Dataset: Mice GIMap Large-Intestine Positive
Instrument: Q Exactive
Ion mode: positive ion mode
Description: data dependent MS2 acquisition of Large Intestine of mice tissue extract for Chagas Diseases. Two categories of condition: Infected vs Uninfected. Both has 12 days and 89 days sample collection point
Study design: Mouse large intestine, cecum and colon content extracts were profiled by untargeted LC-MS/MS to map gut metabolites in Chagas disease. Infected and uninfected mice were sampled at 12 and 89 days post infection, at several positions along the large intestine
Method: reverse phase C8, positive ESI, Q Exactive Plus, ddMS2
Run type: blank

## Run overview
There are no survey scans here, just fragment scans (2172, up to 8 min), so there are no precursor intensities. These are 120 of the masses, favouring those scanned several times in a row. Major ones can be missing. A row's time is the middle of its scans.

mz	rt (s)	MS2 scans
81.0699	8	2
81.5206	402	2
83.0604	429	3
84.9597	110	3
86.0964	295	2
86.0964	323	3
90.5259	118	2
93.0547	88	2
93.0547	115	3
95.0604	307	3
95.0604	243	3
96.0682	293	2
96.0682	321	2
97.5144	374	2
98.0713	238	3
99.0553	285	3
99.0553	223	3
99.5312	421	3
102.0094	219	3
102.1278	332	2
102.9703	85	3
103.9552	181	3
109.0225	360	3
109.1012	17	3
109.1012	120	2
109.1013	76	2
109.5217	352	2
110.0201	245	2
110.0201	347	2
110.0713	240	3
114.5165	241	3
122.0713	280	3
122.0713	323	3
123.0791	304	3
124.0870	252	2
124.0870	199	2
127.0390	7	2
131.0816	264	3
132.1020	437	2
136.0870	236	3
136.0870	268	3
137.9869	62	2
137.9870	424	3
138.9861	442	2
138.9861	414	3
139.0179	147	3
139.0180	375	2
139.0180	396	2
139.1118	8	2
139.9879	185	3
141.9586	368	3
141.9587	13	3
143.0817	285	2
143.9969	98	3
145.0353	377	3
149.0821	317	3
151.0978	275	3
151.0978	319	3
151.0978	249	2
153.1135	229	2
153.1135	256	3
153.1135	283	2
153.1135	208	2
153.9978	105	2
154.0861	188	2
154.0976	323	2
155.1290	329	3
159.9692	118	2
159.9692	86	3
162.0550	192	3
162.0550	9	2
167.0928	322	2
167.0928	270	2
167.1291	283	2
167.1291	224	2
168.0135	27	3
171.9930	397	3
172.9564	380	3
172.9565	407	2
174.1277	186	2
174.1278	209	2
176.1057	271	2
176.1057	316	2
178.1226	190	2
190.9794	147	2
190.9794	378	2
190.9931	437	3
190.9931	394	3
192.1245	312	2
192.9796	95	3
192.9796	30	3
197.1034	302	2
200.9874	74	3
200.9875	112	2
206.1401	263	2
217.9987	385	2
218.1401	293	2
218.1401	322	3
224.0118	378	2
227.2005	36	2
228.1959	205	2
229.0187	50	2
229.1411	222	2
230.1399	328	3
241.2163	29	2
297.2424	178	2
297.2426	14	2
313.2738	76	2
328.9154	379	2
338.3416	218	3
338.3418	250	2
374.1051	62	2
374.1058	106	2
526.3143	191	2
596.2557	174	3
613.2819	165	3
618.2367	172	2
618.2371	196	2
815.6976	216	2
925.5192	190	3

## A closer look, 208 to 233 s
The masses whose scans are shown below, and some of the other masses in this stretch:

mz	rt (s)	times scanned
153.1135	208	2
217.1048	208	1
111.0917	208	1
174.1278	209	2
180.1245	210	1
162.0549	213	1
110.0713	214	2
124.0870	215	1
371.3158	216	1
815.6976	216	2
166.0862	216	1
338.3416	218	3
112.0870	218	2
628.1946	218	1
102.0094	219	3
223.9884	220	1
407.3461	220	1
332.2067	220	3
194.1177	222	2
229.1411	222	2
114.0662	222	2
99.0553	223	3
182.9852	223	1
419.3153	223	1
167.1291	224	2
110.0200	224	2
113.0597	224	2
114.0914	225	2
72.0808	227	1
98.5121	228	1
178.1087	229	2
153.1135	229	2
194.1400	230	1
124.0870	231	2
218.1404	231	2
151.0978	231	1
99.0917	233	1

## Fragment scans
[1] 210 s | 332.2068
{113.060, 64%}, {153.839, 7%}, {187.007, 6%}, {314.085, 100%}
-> Tentative composition C16H30NO6+. This scan alone may not settle the call.

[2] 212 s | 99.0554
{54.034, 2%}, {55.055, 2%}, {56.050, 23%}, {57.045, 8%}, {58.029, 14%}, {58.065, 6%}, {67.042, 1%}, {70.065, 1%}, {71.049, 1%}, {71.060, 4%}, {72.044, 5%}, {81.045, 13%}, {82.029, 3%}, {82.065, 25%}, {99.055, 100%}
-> Ion formula C4H7N2O+; adduct and structure open. Estimated probability 1.00.
Peak assignments: 99.055: precursor; 82.029: C4H4NO+ loss of NH3; 81.045: C4H5N2+ loss of H2O; 72.044: C3H6NO+ loss of HCN; 71.060: C3H7N2+ loss of CO; 58.029: C2H4NO+ loss of C2H3N; 57.045: C2H5N2+ loss of C2H2O; 56.050: C3H6N+ loss of HNCO; 54.034: C3H4N+ loss of CH3NO

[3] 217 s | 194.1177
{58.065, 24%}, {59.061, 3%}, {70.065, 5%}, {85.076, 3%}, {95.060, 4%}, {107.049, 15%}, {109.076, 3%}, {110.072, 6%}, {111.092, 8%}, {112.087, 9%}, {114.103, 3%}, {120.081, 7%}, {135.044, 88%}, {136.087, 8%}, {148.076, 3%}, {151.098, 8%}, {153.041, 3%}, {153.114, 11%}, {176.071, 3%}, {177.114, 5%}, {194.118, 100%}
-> Ion C11H16NO2+, likely [M+H]+ of C11H15NO2; structure open. Estimated probability 0.90.
Peak assignments: 194.118: precursor; 135.044: C8H7O2+ loss of C3H9N; 120.081: C8H10N+ loss of C3H6O2; 107.049: C7H7O+ loss of C4H9NO; 70.065: C4H8N+ loss of C7H8O2; 58.065: C3H8N+ loss of C8H8O2

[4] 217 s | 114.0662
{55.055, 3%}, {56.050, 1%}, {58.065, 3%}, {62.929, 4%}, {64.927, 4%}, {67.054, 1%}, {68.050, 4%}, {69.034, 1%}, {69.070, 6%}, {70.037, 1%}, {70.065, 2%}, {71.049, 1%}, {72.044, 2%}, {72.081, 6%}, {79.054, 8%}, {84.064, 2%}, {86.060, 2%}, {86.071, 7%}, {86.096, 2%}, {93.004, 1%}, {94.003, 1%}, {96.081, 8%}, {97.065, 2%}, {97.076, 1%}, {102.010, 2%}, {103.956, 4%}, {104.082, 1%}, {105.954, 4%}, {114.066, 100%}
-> Ion formula C4H8N3O+; adduct and structure open.

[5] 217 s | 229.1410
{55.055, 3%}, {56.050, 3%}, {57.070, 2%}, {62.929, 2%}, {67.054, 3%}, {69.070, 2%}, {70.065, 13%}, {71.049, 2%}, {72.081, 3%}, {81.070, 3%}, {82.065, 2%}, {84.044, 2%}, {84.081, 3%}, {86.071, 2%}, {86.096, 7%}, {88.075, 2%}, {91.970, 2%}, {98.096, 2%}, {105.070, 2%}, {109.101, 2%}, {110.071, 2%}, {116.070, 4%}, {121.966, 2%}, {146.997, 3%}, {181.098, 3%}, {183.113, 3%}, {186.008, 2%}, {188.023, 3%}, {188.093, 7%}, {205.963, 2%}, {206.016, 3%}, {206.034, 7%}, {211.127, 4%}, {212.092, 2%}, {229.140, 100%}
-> Small ions: 110.071 C5H8N3+, 98.096 C6H12N+, 86.096 C5H12N+, 84.081 C5H10N+, 82.065 C5H8N+, 72.081 C4H10N+, 70.065 C4H8N+, 57.070 C4H9+, 56.050 C3H6N+. Formula: undetermined. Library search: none.

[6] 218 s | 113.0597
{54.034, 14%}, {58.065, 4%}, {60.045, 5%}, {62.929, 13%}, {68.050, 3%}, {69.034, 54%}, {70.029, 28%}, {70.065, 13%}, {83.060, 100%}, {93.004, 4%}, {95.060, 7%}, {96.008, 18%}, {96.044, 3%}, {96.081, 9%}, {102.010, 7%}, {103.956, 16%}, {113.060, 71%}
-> Small ions: 83.060 C4H7N2+, 70.029 C3H4NO+, 69.034 C4H5O+, 54.034 C3H4N+. Formula: undetermined. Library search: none.

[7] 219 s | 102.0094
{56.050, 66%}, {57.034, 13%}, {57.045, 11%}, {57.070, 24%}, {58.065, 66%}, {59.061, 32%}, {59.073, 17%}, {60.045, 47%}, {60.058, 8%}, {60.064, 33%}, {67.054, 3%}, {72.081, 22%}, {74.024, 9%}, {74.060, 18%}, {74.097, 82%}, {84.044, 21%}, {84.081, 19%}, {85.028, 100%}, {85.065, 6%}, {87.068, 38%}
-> Formula: undetermined. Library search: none.

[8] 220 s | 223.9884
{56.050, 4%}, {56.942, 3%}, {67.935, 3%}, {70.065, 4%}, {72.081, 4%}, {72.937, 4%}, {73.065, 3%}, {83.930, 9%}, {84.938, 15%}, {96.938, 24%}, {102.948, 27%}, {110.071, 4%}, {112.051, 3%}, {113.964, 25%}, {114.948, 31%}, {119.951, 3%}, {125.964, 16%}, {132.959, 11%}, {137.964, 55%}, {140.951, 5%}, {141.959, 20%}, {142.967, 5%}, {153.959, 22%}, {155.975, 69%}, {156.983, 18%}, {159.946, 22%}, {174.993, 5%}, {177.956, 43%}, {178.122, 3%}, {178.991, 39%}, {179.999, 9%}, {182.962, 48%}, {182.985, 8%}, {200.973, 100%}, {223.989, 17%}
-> Likely inorganic or metal-containing ion. Estimated probability 0.80.

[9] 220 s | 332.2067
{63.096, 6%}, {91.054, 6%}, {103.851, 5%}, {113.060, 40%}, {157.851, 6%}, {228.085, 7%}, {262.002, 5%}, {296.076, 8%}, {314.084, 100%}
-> Tentative composition C16H30NO6+. This scan alone may not settle the call.

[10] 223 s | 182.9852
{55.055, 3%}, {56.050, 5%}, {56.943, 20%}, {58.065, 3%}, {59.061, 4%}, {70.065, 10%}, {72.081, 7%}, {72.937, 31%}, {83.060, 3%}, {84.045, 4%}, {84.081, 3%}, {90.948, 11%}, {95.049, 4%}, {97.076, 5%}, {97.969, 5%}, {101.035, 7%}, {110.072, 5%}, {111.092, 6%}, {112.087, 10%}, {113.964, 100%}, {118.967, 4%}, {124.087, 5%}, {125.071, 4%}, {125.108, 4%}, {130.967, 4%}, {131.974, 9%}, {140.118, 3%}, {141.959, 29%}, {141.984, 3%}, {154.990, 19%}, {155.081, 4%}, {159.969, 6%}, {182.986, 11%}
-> Probably not a sample metabolite as such: iron adduct ion, FeC5H7N2O2+. Estimated probability 0.89.

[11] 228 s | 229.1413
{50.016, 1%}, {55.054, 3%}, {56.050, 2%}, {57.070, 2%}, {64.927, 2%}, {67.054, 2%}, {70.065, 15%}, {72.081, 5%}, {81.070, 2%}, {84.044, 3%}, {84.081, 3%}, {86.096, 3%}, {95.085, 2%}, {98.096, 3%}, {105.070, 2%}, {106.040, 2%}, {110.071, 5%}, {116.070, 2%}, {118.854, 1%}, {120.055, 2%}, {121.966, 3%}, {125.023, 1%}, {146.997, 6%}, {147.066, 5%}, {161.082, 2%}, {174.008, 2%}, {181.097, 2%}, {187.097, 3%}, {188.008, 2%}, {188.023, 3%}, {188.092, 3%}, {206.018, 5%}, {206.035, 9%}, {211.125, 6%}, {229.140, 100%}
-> Small ions: 110.071 C5H8N3+, 106.040 C5H4N3+, 98.096 C6H12N+, 86.096 C5H12N+, 84.081 C5H10N+, 81.070 C6H9+, 72.081 C4H10N+, 70.065 C4H8N+, 57.070 C4H9+, 56.050 C3H6N+. Formula: undetermined. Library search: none.

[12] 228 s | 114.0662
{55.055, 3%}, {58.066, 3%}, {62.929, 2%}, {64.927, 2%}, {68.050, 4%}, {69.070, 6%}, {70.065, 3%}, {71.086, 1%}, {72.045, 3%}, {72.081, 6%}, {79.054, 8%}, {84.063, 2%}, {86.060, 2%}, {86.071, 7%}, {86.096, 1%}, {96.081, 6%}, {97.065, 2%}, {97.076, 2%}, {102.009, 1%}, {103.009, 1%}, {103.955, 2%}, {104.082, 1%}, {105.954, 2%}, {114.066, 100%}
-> Ion formula C4H8N3O+; adduct and structure open.

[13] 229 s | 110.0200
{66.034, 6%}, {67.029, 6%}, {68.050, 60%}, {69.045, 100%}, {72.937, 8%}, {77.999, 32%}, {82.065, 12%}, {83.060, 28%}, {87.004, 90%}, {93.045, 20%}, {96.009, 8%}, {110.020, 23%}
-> Formula: undetermined. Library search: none.

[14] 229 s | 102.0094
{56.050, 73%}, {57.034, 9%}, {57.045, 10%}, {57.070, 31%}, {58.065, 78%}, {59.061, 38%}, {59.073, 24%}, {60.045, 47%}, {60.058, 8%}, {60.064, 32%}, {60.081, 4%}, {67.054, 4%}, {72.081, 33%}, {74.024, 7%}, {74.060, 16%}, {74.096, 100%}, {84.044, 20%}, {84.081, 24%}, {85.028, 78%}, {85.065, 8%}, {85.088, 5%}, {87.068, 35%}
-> Formula: undetermined. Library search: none.

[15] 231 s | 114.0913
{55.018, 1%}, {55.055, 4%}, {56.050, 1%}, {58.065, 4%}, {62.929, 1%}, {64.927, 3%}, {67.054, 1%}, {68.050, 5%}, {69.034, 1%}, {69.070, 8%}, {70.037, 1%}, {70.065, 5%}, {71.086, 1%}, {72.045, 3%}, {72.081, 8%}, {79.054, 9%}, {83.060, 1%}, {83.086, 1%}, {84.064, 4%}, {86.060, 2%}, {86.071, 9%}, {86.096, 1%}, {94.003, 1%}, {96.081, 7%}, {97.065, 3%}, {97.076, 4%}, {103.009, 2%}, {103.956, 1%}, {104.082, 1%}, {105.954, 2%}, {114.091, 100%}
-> Ion formula C6H12NO+; adduct and structure open. Estimated probability 1.00.
Peak assignments: 114.091: precursor; 97.065: C6H9O+ loss of NH3; 96.081: C6H10N+ loss of H2O; 86.096: C5H12N+ loss of CO; 86.060: C4H8NO+ loss of C2H4; 79.054: C6H7+ loss of H2O + NH3; 72.081: C4H10N+ loss of C2H2O; 72.045: C3H6NO+ loss of C3H6; 71.086: C5H11+ loss of HNCO; 70.065: C4H8N+ loss of C2H4O; 69.070: C5H9+ loss of CH3NO; 69.034: C4H5O+ loss of C2H7N; 68.050: C4H6N+ loss of C2H6O; 67.054: C5H7+ loss of CH5NO; 58.065: C3H8N+ loss of C3H4O; 56.050: C3H6N+ loss of C3H6O; 55.055: C4H7+ loss of C2H5NO; 55.018: C3H3O+ loss of C3H9N

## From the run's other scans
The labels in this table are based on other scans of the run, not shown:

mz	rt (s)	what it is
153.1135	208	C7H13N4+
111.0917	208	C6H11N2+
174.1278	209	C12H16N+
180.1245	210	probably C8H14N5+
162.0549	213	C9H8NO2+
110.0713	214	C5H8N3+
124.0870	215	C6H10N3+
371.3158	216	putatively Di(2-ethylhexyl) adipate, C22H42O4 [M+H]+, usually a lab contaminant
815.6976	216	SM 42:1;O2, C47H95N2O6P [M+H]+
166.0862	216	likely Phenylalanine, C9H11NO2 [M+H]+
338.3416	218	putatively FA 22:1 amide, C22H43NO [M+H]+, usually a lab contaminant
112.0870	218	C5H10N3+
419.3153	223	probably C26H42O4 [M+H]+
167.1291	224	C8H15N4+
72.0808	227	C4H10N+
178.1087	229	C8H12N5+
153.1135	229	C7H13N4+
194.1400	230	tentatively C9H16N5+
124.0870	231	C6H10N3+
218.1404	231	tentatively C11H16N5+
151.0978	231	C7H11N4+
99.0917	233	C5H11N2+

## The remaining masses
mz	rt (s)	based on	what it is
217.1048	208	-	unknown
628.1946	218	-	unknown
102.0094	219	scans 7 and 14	unknown
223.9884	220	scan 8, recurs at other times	probably an inorganic or metal-containing ion (perhaps background, or a peak's tail)
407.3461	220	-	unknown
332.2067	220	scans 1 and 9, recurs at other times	tentatively C16H30NO6+ (perhaps background, or a peak's tail)
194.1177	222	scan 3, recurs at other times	probably C11H15NO2 [M+H]+ (perhaps background, or a peak's tail)
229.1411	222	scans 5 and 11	unknown
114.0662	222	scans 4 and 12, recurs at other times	probably C4H8N3O+ (perhaps background, or a peak's tail)
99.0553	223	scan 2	C4H7N2O+
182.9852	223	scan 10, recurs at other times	probably an iron adduct ion (perhaps background, or a peak's tail)
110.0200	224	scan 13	unknown
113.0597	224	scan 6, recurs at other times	unknown (perhaps background, or a peak's tail)
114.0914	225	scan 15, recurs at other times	C6H12NO+ (perhaps background, or a peak's tail)
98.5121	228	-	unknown